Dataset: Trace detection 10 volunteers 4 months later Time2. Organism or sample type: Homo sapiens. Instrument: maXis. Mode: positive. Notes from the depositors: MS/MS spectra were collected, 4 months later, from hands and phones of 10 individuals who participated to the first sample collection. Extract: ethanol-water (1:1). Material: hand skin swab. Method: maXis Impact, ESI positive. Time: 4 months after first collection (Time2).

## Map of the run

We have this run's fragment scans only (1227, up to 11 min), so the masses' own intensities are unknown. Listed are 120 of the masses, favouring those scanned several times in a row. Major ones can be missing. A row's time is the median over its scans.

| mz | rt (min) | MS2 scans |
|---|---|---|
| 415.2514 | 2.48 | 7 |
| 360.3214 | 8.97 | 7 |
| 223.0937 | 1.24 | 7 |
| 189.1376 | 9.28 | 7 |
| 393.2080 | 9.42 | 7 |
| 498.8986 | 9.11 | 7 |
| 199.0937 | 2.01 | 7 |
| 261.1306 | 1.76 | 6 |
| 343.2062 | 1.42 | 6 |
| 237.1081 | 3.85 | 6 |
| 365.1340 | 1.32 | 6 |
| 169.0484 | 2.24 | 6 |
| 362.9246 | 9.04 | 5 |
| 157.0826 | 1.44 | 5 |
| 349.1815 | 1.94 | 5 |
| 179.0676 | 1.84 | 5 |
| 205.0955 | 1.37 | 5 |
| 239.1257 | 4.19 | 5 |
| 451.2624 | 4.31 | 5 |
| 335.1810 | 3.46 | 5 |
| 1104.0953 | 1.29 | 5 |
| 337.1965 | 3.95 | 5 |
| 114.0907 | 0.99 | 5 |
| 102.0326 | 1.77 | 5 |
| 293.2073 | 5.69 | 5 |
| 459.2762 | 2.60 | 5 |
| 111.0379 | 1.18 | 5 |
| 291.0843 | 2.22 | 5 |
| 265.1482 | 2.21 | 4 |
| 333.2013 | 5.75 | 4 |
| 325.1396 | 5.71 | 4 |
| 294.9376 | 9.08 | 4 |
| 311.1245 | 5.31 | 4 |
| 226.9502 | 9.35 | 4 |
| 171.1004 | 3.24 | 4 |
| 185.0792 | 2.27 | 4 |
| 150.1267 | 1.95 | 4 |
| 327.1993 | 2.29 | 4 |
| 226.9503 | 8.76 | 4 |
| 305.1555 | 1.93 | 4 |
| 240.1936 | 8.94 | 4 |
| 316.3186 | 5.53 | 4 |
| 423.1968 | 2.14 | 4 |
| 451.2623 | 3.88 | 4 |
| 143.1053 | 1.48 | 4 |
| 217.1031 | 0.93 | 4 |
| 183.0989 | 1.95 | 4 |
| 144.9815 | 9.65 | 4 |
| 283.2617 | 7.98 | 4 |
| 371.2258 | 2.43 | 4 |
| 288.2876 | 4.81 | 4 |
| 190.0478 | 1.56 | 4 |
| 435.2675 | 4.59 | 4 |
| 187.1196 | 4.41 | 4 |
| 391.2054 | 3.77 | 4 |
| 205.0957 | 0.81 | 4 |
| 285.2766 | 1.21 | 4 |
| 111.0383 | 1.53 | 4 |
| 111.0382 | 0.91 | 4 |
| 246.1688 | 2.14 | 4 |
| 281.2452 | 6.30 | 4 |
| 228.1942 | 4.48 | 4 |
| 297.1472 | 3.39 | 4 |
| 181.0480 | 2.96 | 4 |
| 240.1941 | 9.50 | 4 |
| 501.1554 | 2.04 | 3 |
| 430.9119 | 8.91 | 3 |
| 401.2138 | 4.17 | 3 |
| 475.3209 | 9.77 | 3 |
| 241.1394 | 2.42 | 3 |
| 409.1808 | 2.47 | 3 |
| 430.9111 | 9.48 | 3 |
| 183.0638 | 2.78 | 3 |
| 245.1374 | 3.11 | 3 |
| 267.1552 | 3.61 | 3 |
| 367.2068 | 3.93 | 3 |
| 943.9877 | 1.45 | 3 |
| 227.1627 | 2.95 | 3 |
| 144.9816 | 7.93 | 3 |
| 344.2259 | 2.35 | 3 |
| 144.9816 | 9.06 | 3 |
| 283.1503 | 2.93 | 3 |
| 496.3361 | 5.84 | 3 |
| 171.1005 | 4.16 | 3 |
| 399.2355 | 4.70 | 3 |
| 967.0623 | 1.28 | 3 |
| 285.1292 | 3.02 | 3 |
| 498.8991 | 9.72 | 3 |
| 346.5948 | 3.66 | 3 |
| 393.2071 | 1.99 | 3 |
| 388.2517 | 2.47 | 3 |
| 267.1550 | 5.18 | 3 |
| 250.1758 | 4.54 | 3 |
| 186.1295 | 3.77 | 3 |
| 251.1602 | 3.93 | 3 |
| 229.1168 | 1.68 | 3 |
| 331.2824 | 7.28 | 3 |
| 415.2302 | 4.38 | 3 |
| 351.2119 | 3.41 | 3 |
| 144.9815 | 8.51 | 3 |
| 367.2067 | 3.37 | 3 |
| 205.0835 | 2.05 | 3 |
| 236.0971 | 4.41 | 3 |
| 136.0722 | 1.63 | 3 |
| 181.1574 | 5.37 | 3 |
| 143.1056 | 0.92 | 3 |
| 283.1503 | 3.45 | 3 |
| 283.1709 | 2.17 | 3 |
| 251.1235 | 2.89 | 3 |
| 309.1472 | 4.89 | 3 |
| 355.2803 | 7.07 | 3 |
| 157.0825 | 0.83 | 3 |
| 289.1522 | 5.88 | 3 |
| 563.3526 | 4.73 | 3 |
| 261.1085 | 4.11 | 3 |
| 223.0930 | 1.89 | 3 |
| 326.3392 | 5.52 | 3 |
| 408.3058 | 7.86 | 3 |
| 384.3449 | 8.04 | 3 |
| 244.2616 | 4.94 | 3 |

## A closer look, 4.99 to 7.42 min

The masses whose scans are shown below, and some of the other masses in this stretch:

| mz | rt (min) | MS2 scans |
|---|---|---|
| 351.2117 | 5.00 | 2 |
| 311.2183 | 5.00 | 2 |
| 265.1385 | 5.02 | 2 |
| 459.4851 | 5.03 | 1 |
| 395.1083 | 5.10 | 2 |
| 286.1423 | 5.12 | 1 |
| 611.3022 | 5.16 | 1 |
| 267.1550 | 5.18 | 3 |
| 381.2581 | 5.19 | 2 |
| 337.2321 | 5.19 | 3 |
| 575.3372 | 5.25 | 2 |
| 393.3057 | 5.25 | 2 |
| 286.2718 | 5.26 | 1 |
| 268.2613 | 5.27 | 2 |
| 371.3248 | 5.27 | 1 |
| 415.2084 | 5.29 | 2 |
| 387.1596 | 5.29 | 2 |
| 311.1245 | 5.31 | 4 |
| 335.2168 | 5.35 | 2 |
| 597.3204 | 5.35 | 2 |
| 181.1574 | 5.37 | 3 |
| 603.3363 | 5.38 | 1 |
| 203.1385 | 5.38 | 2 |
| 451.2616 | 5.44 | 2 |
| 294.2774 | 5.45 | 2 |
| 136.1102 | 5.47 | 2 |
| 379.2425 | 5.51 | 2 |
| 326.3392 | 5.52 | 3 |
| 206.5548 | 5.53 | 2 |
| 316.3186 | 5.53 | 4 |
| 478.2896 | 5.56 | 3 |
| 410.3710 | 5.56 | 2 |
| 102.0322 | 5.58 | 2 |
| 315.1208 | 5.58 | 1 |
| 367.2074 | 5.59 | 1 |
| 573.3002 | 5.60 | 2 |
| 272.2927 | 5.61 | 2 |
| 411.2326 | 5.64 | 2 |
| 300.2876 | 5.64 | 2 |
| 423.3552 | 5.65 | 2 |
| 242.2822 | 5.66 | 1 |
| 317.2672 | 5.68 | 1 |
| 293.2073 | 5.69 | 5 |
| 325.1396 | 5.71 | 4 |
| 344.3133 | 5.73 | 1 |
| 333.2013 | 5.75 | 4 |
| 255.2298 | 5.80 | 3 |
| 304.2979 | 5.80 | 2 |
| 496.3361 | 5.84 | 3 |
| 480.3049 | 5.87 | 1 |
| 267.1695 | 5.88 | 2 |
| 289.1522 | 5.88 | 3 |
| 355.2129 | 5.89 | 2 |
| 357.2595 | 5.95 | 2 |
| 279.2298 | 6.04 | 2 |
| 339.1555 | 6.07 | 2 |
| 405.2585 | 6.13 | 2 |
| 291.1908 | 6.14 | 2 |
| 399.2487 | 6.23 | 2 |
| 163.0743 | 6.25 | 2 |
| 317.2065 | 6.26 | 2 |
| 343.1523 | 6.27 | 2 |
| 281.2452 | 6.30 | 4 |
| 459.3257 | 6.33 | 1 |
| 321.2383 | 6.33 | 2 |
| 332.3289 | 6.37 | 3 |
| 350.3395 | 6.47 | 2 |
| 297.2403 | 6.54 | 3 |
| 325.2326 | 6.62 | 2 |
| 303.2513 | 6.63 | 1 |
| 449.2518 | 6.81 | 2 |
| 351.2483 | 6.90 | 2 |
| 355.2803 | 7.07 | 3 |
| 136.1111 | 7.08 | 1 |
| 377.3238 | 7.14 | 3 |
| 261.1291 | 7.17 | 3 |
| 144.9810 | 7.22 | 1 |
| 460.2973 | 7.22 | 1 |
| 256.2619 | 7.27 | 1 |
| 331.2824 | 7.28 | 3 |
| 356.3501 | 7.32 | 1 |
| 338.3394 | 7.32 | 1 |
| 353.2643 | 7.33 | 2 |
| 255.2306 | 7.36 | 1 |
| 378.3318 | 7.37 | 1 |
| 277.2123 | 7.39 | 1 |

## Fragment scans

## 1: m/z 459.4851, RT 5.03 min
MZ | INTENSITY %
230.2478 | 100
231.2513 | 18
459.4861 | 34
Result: Ion formula probably C28H63N2O2+. (p = 0.71).
Peaks:
  m/z 230.2478 C14H32NO+
  m/z 459.4861 C28H63N2O2+ (precursor)

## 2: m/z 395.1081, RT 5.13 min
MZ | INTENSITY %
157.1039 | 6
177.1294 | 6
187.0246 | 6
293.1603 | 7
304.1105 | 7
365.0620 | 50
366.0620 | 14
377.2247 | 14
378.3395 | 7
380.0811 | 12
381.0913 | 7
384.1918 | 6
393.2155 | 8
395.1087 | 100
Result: Ion formula probably C20H20NaO7+.

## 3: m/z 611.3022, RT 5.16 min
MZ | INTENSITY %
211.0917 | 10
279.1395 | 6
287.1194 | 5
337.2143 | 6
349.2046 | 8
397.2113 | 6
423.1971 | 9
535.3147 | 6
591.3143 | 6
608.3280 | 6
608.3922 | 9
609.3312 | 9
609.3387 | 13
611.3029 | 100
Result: The ion is C29H48NaO12+. (p = 0.94). Class: Glycerolipids. Another ion of the same compound would help confirm this.
Peaks:
  m/z 211.0917 C9H16NaO4+
  m/z 279.1395 C19H19O2+
  m/z 337.2143 C21H30NaO2+
  m/z 349.2046 C20H29O5+
  m/z 535.3147 C26H47O11+
  m/z 611.3029 C29H48NaO12+ (precursor)

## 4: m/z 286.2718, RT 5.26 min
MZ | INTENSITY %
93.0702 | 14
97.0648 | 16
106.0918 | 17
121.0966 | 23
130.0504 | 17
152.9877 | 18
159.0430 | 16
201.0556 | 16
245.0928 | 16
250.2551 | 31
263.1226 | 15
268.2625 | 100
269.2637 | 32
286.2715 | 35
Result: Ion formula probably C17H36NO2+. Some main peaks are unassigned, so the spectrum may be mixed.

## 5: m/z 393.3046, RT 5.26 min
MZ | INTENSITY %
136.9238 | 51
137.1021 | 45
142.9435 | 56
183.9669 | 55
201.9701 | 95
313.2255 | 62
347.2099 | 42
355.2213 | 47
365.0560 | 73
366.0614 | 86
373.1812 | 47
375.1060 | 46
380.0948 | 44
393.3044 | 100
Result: Ion formula probably C21H42N2NaO3+. Another ion of the same compound would help confirm this. Some main peaks are unassigned, so the spectrum may be mixed.

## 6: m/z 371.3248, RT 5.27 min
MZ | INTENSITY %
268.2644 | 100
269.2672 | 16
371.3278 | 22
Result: Ion formula probably C21H43N2O3+. (p = 0.77).
Peaks:
  m/z 268.2644 C17H34NO+
  m/z 371.3278 C21H43N2O3+ (precursor)

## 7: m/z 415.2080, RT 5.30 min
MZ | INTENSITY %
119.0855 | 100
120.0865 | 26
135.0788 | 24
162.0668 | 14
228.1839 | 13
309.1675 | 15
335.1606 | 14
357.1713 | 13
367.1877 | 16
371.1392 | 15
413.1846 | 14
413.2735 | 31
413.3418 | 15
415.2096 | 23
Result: Ion formula probably C24H31O6+. This scan alone may not settle the call.

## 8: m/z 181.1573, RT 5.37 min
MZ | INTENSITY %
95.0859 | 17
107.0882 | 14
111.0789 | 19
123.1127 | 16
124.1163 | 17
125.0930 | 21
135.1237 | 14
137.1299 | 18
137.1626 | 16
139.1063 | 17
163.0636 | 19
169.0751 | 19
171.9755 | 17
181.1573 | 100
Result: Ion formula probably C12H21O+. This scan alone may not settle the call. Some main peaks are unassigned, so the spectrum may be mixed.

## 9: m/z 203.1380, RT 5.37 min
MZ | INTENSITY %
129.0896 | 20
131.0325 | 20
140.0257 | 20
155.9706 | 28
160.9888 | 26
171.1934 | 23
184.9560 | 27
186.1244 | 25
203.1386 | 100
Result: Ion formula probably C12H20NaO+. Another ion of the same compound would help confirm this. Some main peaks are unassigned, so the spectrum may be mixed.

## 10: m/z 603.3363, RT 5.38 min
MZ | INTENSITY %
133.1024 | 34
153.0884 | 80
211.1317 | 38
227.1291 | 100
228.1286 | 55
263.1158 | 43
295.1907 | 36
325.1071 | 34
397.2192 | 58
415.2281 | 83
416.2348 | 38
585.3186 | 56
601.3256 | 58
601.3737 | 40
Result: Ion formula probably C30H51O12+.
Peaks:
  m/z 133.1024 C10H13+
  m/z 211.1317 C12H19O3+
  m/z 227.1291 C12H19O4+
  m/z 295.1907 C17H27O4+
  m/z 325.1071 C19H17O5+
  m/z 397.2192 C21H33O7+
  m/z 415.2281 C21H35O8+

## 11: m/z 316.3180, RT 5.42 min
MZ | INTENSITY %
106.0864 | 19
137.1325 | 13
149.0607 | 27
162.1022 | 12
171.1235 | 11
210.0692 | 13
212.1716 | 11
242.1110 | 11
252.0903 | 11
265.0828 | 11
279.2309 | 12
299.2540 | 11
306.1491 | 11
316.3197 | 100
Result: Ion formula probably C19H42NO2+. This scan alone may not settle the call. Some main peaks are unassigned, so the spectrum may be mixed.

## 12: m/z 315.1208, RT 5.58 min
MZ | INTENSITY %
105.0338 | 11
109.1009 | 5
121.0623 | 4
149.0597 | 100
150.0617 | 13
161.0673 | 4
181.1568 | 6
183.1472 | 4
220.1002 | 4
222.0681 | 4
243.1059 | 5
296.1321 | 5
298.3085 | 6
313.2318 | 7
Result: Likely Diethylene glycol dibenzoate, O=C(OCCOCCOC(=O)c1ccccc1)c1ccccc1 (C18H18O5, [M+H]+). This scan alone may not settle the call. (p = 0.80).
Candidates for C18H18O5 [M+H]+, with the chance of each:
  Diethylene glycol dibenzoate, O=C(OCCOCCOC(=O)c1ccccc1)c1ccccc1: 80%
  not listed: 20%
Peaks:
  m/z 105.0338 C7H5O+ benzoyl
  m/z 109.1009 C8H13+
  m/z 149.0597 C9H9O2+

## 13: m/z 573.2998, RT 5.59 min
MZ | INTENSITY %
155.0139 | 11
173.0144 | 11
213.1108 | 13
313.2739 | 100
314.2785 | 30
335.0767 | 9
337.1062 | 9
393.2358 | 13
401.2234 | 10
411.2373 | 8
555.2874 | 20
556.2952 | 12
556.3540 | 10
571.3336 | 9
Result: A weak lead: LPI 16:0, C25H49O12P, [M+H]+. (p = 0.58).
Peaks:
  m/z 213.1108 C11H17O4+
  m/z 313.2739 C19H37O3+
  m/z 335.0767 C9H20O11P+
  m/z 393.2358 C19H38O6P+
  m/z 411.2373 C22H35O7+
  m/z 555.2874 C25H48O11P+

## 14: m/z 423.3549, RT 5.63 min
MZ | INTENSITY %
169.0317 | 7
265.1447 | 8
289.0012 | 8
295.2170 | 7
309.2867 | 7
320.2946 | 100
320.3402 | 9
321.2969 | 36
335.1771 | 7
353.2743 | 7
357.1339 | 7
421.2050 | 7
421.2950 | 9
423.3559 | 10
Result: Tentatively CCCCCC=CCC=CCCCCCCCC(=O)NCCC[N+](C)(C)CC(=O)[O-] or a related isomer (C25H46N2O3, [M+H]+). This scan alone may not settle the call. (p = 0.58).
Peaks:
  m/z 309.2867 C19H37N2O+
  m/z 320.2946 C21H38NO+
  m/z 423.3559 C25H47N2O3+ (precursor)

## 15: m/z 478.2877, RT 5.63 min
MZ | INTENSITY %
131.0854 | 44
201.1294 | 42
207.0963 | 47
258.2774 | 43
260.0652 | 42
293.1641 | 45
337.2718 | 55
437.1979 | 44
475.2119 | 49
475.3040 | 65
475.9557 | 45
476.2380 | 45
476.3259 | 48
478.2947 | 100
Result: Ion formula probably C23H45NO7P+. This scan alone may not settle the call. Some main peaks are unassigned, so the spectrum may be mixed.

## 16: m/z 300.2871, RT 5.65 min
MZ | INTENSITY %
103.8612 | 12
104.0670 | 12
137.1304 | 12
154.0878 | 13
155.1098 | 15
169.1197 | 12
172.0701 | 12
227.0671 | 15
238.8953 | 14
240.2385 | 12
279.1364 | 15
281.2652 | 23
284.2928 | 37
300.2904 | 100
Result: Ion formula probably C18H38NO2+. This scan alone may not settle the call. Some main peaks are unassigned, so the spectrum may be mixed.

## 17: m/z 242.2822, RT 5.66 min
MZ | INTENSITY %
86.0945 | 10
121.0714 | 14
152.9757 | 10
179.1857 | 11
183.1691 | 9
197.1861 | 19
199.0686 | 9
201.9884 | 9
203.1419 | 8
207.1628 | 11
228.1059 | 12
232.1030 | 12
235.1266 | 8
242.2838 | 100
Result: Ion formula probably C16H36N+. This scan alone may not settle the call.

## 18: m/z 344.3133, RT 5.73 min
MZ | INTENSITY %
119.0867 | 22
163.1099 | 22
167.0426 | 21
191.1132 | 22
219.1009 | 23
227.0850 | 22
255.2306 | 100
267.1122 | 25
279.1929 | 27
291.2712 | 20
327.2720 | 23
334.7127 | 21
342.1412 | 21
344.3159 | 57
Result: Ion formula probably C20H42NO3+. This scan alone may not settle the call. Some main peaks are unassigned, so the spectrum may be mixed.

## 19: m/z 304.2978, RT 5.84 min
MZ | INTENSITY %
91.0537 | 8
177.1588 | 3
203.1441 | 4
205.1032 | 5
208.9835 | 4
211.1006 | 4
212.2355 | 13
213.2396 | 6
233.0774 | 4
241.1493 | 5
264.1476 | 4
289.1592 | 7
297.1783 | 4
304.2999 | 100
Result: Tentatively Benzododecinium, CCCCCCCCCCCC[N+](C)(C)Cc1ccccc1 or a related isomer (C21H38N, [M]+).

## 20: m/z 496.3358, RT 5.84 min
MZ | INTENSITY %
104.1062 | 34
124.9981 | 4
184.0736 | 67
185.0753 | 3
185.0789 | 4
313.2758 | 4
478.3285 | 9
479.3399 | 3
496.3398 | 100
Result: The ion is C24H51NO7P+. (p = 0.99). Class: Glycerophospholipids.
Peaks:
  m/z 104.1062 C5H14NO+
  m/z 124.9981 C2H6O4P+
  m/z 478.3285 C24H49NO6P+
  m/z 496.3398 C24H51NO7P+ (precursor)

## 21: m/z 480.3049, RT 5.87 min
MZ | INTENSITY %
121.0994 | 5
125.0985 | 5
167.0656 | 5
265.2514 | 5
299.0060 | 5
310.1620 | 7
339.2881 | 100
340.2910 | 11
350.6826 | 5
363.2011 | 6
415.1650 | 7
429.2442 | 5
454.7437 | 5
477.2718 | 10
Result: The ion is C23H47NO7P+. (p = 0.92).
Peaks:
  m/z 121.0994 C9H13+
  m/z 265.2514 C18H33O+
  m/z 339.2881 C21H39O3+

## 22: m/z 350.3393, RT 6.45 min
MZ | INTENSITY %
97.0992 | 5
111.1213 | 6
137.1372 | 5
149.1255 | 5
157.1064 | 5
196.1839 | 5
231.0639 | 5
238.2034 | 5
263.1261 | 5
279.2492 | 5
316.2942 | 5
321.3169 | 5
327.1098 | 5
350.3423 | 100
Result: Ion formula probably C23H44NO+. Another ion of the same compound would help confirm this.

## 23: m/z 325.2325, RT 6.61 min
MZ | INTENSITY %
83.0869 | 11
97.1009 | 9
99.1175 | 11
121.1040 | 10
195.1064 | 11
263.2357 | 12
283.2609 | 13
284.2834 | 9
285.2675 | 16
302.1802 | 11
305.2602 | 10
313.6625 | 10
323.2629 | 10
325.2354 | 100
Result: Ion formula probably C17H34NaO4+. Another ion of the same compound would help confirm this.

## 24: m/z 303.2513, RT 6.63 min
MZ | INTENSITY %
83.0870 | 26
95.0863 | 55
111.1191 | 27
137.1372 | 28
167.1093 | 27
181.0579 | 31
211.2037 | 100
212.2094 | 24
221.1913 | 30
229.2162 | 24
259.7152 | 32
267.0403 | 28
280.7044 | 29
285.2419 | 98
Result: A weak lead: MG 14:0, C17H34O4, [M+H]+. Some main peaks are unassigned, so the spectrum may be mixed.

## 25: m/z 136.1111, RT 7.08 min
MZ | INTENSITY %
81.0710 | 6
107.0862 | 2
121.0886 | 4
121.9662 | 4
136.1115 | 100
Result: The ion is C9H14N+. (p = 0.98).
Peaks:
  m/z 81.0710 C6H9+
  m/z 107.0862 C8H11+
  m/z 136.1115 C9H14N+ (precursor)

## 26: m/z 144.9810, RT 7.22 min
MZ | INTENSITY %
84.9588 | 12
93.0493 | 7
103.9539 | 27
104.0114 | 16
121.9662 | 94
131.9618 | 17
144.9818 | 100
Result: Reads as inorganic or metal-containing ion. (p = 0.80)

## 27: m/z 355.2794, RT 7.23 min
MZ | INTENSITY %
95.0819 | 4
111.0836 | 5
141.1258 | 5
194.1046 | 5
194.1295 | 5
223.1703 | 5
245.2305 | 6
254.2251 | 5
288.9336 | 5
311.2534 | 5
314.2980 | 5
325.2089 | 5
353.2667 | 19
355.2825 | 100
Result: Ion formula probably C21H39O4+. This scan alone may not settle the call.

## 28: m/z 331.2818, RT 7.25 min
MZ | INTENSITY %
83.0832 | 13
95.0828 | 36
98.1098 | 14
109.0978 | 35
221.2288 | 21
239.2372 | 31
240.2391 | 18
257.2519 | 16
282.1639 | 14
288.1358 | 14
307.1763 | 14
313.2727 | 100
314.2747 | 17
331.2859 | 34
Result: Ion formula probably C19H39O4+. Some main peaks are unassigned, so the spectrum may be mixed.

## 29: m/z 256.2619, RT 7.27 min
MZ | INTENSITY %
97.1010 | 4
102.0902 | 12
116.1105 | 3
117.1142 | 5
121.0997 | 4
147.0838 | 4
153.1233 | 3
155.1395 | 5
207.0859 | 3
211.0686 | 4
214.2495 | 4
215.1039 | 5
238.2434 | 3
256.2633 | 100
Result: The ion is C16H34NO+. This scan alone may not settle the call.

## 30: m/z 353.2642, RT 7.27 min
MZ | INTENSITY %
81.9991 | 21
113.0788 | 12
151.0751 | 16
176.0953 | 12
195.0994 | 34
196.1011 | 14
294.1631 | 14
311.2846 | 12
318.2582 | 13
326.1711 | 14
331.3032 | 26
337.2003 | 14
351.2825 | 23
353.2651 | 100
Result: Ion formula probably C19H38NaO4+. Another ion of the same compound would help confirm this. Some main peaks are unassigned, so the spectrum may be mixed.

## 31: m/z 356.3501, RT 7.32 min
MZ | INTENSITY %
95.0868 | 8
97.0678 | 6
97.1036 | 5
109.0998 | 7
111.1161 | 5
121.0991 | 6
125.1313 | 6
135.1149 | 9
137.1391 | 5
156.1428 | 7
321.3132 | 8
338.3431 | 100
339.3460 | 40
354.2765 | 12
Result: Likely formula C22H45NO2 ([M+H]+, ion C22H46NO2+). (p = 0.81).
Peaks:
  m/z 95.0868 C7H11+
  m/z 109.0998 C8H13+
  m/z 111.1161 C8H15+
  m/z 125.1313 C9H17+
  m/z 135.1149 C10H15+
  m/z 321.3132 C22H41O+
  m/z 338.3431 C22H44NO+

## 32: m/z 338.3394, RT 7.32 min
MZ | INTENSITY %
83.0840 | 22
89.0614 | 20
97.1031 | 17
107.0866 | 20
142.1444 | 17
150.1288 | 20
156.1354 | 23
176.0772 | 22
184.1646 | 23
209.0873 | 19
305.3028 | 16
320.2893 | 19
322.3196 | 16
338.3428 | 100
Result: Ion formula probably C22H44NO+. This scan alone may not settle the call. Some main peaks are unassigned, so the spectrum may be mixed.

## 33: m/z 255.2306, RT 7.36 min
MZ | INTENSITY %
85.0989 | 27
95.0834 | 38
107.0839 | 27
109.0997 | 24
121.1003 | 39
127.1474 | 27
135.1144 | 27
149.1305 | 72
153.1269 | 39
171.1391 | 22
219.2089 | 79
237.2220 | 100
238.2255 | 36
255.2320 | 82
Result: The ion is C16H31O2+. (p = 0.99).
Peaks:
  m/z 107.0839 C8H11+
  m/z 109.0997 C8H13+
  m/z 121.1003 C9H13+
  m/z 127.1474 C9H19+
  m/z 153.1269 C10H17O+
  m/z 171.1391 C10H19O2+
  m/z 219.2089 C16H27+
  m/z 237.2220 C16H29O+
  m/z 255.2320 C16H31O2+ (precursor)

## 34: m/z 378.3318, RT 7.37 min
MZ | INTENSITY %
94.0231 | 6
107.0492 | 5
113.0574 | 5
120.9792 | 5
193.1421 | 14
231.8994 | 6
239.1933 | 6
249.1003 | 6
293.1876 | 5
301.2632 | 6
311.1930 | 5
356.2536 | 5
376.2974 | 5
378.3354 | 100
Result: Appears at about the same time as scan 31, and together they fit one molecule, C22H45NO2, as [M+H]+ there and [M+Na]+ here. The ion is then C22H45NNaO2+.

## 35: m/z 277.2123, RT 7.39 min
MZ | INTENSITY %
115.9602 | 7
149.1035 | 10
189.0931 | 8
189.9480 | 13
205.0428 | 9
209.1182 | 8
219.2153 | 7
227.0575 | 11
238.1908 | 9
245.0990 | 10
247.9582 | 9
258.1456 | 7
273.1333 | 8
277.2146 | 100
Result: The ion is C16H30NaO2+. Another ion of the same compound would help confirm this.

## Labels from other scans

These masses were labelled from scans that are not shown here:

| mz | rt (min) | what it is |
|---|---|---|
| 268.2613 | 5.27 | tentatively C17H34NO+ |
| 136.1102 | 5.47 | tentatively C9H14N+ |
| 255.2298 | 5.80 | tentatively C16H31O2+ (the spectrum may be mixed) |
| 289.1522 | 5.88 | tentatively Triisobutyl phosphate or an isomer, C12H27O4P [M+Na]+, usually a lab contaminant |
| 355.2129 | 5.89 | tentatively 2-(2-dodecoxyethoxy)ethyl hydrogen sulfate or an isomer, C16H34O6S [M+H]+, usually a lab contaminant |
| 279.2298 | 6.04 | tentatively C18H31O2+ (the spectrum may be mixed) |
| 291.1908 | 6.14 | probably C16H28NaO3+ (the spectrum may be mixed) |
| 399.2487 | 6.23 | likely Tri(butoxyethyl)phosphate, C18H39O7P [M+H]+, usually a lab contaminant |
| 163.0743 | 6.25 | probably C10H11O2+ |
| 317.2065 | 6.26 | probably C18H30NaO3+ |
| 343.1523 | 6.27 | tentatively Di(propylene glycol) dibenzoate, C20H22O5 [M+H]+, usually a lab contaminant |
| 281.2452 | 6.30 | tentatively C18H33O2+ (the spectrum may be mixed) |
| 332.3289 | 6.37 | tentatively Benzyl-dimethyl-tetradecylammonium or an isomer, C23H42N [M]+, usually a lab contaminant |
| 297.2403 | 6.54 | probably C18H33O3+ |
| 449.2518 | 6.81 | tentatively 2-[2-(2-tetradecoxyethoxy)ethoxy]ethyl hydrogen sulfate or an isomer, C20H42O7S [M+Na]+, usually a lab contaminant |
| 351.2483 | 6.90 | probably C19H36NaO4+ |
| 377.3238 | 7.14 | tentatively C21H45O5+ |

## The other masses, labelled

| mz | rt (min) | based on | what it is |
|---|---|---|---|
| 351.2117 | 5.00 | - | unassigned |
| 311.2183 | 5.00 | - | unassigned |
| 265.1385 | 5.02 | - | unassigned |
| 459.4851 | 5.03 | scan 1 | tentatively C28H63N2O2+ |
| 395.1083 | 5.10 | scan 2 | tentatively C20H20NaO7+ |
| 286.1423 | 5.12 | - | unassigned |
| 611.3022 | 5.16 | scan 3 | probably C29H48NaO12+ |
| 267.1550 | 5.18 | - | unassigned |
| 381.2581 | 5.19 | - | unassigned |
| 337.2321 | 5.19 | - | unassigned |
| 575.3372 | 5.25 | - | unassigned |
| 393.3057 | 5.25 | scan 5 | tentatively C21H42N2NaO3+ (the spectrum may be mixed) |
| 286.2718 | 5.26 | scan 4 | tentatively C17H36NO2+ (the spectrum may be mixed) |
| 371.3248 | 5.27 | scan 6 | tentatively C21H43N2O3+ |
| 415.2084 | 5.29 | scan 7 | tentatively C24H31O6+ |
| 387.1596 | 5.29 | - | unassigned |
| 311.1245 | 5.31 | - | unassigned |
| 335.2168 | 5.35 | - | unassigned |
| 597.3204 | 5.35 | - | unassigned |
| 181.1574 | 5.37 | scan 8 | tentatively C12H21O+ (the spectrum may be mixed) |
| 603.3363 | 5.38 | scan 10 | tentatively C30H51O12+ |
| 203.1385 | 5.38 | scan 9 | tentatively C12H20NaO+ (the spectrum may be mixed) |
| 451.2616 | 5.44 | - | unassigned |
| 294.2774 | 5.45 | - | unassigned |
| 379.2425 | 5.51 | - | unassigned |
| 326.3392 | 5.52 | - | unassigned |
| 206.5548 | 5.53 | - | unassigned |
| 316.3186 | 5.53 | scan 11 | tentatively C19H42NO2+ (the spectrum may be mixed) |
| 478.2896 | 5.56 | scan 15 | tentatively C23H45NO7P+ (the spectrum may be mixed) |
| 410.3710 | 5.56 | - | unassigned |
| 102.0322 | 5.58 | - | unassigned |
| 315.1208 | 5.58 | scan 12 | likely Diethylene glycol dibenzoate, C18H18O5 [M+H]+, usually a lab contaminant |
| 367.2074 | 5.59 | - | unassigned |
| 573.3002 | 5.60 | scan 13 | tentatively LPI 16:0, C25H49O12P [M+H]+ |
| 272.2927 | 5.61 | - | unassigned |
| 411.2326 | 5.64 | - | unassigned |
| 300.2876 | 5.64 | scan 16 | tentatively C18H38NO2+ (the spectrum may be mixed) |
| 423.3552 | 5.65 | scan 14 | tentatively CCCCCC=CCC=CCCCCCCCC(=O)NCCC[N+](C)(C)CC(=O)[O-] or an isomer, C25H46N2O3 [M+H]+ |
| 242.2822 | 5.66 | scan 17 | tentatively C16H36N+ |
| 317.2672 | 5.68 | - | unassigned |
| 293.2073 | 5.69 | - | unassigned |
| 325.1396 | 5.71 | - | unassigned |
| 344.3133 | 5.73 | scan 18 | tentatively C20H42NO3+ (the spectrum may be mixed) |
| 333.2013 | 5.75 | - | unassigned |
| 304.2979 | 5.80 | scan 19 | tentatively Benzododecinium or an isomer, C21H38N [M]+, usually a lab contaminant |
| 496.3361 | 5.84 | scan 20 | C24H51NO7P+ |
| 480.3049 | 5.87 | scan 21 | C23H47NO7P+ |
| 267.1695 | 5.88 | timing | probably [M+H]+ of the molecule that gives 289.1522 (tentatively Triisobutyl phosphate or an isomer), usually a lab contaminant |
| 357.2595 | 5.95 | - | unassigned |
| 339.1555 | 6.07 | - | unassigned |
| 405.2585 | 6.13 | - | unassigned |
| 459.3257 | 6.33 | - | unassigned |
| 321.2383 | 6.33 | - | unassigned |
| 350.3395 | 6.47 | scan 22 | tentatively C23H44NO+ |
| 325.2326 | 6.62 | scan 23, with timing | probably [M+Na]+ of the molecule that gives 303.2513 (tentatively MG 14:0) |
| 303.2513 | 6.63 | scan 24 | tentatively MG 14:0, C17H34O4 [M+H]+ (the spectrum may be mixed) |
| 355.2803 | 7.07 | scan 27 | tentatively C21H39O4+ |
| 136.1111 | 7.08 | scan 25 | C9H14N+ |
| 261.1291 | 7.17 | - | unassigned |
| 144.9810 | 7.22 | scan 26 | probably an inorganic or metal-containing ion |
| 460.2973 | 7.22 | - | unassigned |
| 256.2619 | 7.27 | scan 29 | probably C16H34NO+ |
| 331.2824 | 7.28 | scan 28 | tentatively C19H39O4+ (the spectrum may be mixed) |
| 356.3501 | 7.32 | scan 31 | probably C22H45NO2 [M+H]+ |
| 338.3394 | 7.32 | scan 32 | tentatively C22H44NO+ (the spectrum may be mixed) |
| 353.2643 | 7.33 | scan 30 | tentatively C19H38NaO4+ (the spectrum may be mixed) |
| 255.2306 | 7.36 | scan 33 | C16H31O2+ |
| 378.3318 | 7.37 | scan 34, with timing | probably [M+Na]+ of the molecule that gives 356.3501 (C22H45NO2) |
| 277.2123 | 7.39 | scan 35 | probably C16H30NaO2+ |

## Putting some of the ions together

- At 5.88 min, 2 masses probably come from one molecule, tentatively Triisobutyl phosphate or an isomer (C12H27O4P), usually a lab contaminant: 289.1522 [M+Na]+ and 267.1695 [M+H]+.
- At 6.63 min, 2 masses probably come from one molecule, tentatively MG 14:0 (C17H34O4): 303.2513 [M+H]+ and 325.2326 [M+Na]+.
- At 7.32 min, 2 masses probably come from one molecule, C22H45NO2: 356.3501 [M+H]+ and 378.3318 [M+Na]+.